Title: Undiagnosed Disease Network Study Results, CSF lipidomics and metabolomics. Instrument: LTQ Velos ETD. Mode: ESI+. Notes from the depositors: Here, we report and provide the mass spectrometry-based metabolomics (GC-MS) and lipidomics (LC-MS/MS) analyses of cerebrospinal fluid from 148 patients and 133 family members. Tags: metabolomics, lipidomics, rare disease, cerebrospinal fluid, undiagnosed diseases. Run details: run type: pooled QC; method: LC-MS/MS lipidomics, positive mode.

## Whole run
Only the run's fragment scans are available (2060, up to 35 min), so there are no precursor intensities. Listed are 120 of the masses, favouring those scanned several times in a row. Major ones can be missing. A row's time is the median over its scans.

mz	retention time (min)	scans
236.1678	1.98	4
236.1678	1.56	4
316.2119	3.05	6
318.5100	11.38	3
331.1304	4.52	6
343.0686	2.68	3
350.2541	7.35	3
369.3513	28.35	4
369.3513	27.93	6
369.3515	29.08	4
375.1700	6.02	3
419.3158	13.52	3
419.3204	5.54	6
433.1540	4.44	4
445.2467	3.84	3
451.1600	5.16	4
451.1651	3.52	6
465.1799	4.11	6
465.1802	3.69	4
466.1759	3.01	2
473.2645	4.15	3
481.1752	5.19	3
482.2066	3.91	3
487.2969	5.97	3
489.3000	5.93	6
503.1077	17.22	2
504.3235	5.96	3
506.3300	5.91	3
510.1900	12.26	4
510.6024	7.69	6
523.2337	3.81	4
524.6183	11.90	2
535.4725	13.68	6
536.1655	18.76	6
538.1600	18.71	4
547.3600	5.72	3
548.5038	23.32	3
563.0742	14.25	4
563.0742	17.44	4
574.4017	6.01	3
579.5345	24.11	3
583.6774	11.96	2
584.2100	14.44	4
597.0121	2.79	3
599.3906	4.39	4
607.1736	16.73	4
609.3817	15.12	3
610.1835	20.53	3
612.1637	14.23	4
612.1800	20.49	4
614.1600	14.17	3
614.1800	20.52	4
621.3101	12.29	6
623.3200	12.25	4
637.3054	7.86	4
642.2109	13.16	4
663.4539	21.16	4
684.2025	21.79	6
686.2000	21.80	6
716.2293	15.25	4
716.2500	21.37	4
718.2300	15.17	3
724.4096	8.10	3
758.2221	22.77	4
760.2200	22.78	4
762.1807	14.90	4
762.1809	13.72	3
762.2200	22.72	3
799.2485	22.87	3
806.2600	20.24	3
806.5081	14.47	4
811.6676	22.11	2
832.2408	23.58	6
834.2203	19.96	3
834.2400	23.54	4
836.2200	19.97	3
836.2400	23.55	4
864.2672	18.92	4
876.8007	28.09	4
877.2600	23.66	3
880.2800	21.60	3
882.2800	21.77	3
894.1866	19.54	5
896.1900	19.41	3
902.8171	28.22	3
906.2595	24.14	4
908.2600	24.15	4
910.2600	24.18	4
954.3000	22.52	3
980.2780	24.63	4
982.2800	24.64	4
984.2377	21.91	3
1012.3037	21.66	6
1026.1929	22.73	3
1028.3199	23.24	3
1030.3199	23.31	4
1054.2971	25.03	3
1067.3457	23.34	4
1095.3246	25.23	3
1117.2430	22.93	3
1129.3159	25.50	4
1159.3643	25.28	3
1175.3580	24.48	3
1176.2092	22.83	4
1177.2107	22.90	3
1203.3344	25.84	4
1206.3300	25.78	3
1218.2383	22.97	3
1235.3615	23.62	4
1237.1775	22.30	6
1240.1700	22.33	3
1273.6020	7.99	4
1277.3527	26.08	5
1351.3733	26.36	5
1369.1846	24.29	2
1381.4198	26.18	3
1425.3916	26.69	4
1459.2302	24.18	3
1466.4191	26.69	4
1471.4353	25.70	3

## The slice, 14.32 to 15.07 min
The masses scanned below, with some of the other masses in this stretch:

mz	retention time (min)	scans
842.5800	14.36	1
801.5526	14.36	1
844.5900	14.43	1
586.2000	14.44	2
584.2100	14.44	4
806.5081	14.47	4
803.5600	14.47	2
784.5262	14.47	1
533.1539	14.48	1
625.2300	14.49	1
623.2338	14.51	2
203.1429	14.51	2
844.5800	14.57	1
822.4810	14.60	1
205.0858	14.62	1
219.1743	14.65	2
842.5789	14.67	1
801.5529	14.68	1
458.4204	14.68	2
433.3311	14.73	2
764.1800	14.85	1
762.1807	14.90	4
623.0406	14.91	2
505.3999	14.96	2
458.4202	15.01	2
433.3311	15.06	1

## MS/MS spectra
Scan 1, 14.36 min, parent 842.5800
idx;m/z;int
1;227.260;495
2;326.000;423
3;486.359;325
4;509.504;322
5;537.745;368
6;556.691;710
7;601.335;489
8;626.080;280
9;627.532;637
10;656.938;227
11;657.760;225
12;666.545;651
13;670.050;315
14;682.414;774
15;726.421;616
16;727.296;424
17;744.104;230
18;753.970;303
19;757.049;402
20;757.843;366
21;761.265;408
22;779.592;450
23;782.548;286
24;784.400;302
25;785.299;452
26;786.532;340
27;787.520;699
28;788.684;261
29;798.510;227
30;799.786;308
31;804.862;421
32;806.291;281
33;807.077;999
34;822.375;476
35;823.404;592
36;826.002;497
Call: Tentative composition C50H76N5O6+. This ion alone may not settle the call. Some main peaks are unassigned, so the spectrum may be mixed.

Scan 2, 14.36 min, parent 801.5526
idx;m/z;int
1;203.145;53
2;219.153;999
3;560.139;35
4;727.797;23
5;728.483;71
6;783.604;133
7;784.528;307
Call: Mass differences fit NH3 to 784.528. Tentative composition C48H73N4O6+. A better scan would help confirm this. Some main peaks are unassigned, so the spectrum may be mixed.

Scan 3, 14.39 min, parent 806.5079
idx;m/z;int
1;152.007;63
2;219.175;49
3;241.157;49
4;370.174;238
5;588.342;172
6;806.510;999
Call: Peaks explained: 588.342 C33H47N3NaO5+, 370.174 C18H25N3NaO4+, 219.175 C15H23O+, 152.007 C3H3N3NaO3+. Tentatively CC(C)Cc1cc(Cn2c(=O)n(Cc3cc(CC(C)C)c(O)c(C(C)(C)C)c3)c(=O)n(Cc3cc(CC(C)C)c(O)c(C(C)(C)C)c3)c2=O)cc(C(C)(C)C)c1O or a related isomer (C48H69N3O6, [M+Na]+). Estimated probability 0.51. Class: Benzene and substituted derivatives.

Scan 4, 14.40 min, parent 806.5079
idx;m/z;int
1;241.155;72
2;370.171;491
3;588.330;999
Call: Likely formula C48H69N3O6 ([M+Na]+, ion C48H69N3NaO6+). Estimated probability 0.75. Class: Benzene and substituted derivatives. A better scan would help confirm this.

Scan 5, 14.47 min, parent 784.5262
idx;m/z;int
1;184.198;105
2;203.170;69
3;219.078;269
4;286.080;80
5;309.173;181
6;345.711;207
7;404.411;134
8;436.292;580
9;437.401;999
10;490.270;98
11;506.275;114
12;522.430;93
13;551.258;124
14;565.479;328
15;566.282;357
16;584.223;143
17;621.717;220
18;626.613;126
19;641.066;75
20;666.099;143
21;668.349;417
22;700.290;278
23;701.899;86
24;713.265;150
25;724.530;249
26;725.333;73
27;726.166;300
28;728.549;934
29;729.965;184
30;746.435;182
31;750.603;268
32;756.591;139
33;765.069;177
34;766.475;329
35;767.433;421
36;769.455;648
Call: Comes out with scan 3, and the two masses fit one molecule, C48H69N3O6, as [M+Na]+ there and [M+H]+ here. That would make the ion C48H70N3O6+.

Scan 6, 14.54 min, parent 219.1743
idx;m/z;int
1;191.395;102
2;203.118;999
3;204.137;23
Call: Tentative composition C15H23O+. A better scan would help confirm this. Some main peaks are unassigned, so the spectrum may be mixed.

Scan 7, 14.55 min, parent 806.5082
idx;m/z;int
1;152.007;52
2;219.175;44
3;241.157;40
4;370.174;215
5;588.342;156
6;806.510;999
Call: Assigned product ions: 588.342 C33H47N3NaO5+, 370.174 C18H25N3NaO4+, 241.157 C15H22NaO+, 219.175 C15H23O+, 152.007 C3H3N3NaO3+. Tentatively CC(C)Cc1cc(Cn2c(=O)n(Cc3cc(CC(C)C)c(O)c(C(C)(C)C)c3)c(=O)n(Cc3cc(CC(C)C)c(O)c(C(C)(C)C)c3)c2=O)cc(C(C)(C)C)c1O or a related isomer (C48H69N3O6, [M+Na]+). Estimated probability 0.51. Class: Benzene and substituted derivatives.

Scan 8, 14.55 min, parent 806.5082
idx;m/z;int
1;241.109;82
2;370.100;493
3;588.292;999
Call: Tentative composition C48H69N3NaO6+. A better scan would help confirm this.

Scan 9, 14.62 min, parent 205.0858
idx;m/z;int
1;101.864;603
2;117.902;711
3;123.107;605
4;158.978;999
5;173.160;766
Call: Tentative composition C12H13O3+.

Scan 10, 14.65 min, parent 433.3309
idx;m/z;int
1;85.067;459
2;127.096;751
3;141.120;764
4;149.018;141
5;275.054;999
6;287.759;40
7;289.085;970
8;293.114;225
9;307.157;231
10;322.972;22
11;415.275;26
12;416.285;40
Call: Composition C27H45O4+; not identified further. A better scan would help confirm this. Some main peaks are unassigned, so the spectrum may be mixed.

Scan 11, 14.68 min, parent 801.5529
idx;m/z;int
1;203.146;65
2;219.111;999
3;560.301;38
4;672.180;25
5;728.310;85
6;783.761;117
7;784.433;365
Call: Tentative composition C48H73N4O6+. This ion alone may not settle the call. Estimated probability 0.66.

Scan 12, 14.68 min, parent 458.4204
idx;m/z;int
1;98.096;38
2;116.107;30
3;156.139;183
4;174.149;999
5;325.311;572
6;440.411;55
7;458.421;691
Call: Likely formula C27H55NO4 ([M+H]+, ion C27H56NO4+). Estimated probability 0.94. Class: Fatty Acyls.
Chance of each structure for C27H55NO4 [M+H]+:
- CCCCCCCCCCCCCCCCCC(=O)OC(C)CN(CC(C)O)CC(C)O (in silico) 10%
- not listed 90%

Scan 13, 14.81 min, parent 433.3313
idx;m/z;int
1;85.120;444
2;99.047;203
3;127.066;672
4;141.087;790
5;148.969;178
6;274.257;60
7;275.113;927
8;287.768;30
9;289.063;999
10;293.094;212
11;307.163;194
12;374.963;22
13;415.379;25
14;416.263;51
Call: Composition C27H45O4+; not identified further. A better scan would help confirm this. Some main peaks are unassigned, so the spectrum may be mixed.

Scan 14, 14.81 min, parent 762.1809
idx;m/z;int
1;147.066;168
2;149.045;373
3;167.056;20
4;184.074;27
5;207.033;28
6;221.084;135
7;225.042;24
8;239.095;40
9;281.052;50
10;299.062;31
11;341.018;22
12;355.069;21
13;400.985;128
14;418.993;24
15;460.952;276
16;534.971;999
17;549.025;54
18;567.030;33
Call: Reads as siloxane background ion. A better scan would help confirm this. Estimated probability 0.93.

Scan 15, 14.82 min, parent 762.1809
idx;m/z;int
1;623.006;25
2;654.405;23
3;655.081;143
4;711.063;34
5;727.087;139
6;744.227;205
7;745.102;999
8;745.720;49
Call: Reads as siloxane background ion. A better scan would help confirm this. Estimated probability 0.93.

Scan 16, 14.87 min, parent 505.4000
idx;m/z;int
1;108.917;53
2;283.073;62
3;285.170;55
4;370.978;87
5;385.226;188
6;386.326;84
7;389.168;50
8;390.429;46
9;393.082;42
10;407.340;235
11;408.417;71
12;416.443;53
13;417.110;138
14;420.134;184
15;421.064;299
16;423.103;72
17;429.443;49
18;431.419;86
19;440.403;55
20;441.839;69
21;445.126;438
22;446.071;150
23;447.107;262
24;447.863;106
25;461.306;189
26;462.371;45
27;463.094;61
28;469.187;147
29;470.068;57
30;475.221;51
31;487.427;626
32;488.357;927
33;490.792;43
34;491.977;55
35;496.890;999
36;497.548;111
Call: Tentative composition C30H53N2O4+. A better scan would help confirm this.

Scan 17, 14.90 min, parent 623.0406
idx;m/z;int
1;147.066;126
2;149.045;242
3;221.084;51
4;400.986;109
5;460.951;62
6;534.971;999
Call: C20H12FN8O15+ fits the precursor's mass; [M+H]+ of C20H11FN8O15. Structure not assigned.

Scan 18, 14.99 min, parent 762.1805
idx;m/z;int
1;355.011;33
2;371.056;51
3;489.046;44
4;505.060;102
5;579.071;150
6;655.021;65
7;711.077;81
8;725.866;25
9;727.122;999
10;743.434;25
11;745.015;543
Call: Reads as siloxane background ion. A better scan would help confirm this. Estimated probability 0.93.

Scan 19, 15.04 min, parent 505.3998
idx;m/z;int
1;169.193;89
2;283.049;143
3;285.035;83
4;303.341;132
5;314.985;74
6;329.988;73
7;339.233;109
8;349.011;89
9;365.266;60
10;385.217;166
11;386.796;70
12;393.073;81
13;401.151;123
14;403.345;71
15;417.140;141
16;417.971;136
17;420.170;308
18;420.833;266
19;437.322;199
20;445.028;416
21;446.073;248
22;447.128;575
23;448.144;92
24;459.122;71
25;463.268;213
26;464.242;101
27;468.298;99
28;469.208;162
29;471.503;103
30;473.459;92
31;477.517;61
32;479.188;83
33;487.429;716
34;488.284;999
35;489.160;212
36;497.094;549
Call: Tentative composition C30H53N2O4+. A better scan would help confirm this. Some main peaks are unassigned, so the spectrum may be mixed.

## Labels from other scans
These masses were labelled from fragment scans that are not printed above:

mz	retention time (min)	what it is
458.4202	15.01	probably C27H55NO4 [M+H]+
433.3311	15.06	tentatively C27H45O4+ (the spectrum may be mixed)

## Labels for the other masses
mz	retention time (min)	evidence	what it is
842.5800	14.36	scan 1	tentatively C50H76N5O6+ (the spectrum may be mixed)
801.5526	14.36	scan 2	tentatively C48H73N4O6+ (the spectrum may be mixed)
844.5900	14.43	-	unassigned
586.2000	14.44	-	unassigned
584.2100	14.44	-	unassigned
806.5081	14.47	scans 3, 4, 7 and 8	tentatively CC(C)Cc1cc(Cn2c(=O)n(Cc3cc(CC(C)C)c(O)c(C(C)(C)C)c3)c(=O)n(Cc3cc(CC(C)C)c(O)c(C(C)(C)C)c3)c2=O)cc(C(C)(C)C)c1O or an isomer, C48H69N3O6 [M+Na]+, usually a lab contaminant
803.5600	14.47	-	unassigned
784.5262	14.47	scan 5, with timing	probably [M+H]+ of the molecule that gives 806.5081 (C48H69N3O6), usually a lab contaminant
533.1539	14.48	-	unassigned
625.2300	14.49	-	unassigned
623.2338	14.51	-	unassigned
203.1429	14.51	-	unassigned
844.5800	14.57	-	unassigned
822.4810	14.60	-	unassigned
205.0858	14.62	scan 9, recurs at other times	tentatively C12H13O3+ (perhaps background, or a peak's tail)
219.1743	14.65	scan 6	tentatively C15H23O+ (the spectrum may be mixed)
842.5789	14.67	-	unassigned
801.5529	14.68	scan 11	tentatively C48H73N4O6+
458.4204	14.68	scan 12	probably C27H55NO4 [M+H]+
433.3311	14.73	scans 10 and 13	probably C27H45O4+ (the spectrum may be mixed)
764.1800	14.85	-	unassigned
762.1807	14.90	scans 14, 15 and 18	probably a siloxane background ion
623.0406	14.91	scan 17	probably C20H11FN8O15 [M+H]+
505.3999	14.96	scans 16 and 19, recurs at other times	tentatively C30H53N2O4+ (perhaps background, or a peak's tail)

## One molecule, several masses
- At 14.47 min, 2 masses probably come from one molecule, tentatively CC(C)Cc1cc(Cn2c(=O)n(Cc3cc(CC(C)C)c(O)c(C(C)(C)C)c3)c(=O)n(Cc3cc(CC(C)C)c(O)c(C(C)(C)C)c3)c2=O)cc(C(C)(C)C)c1O or an isomer (C48H69N3O6), usually a lab contaminant: 806.5081 [M+Na]+ and 784.5262 [M+H]+.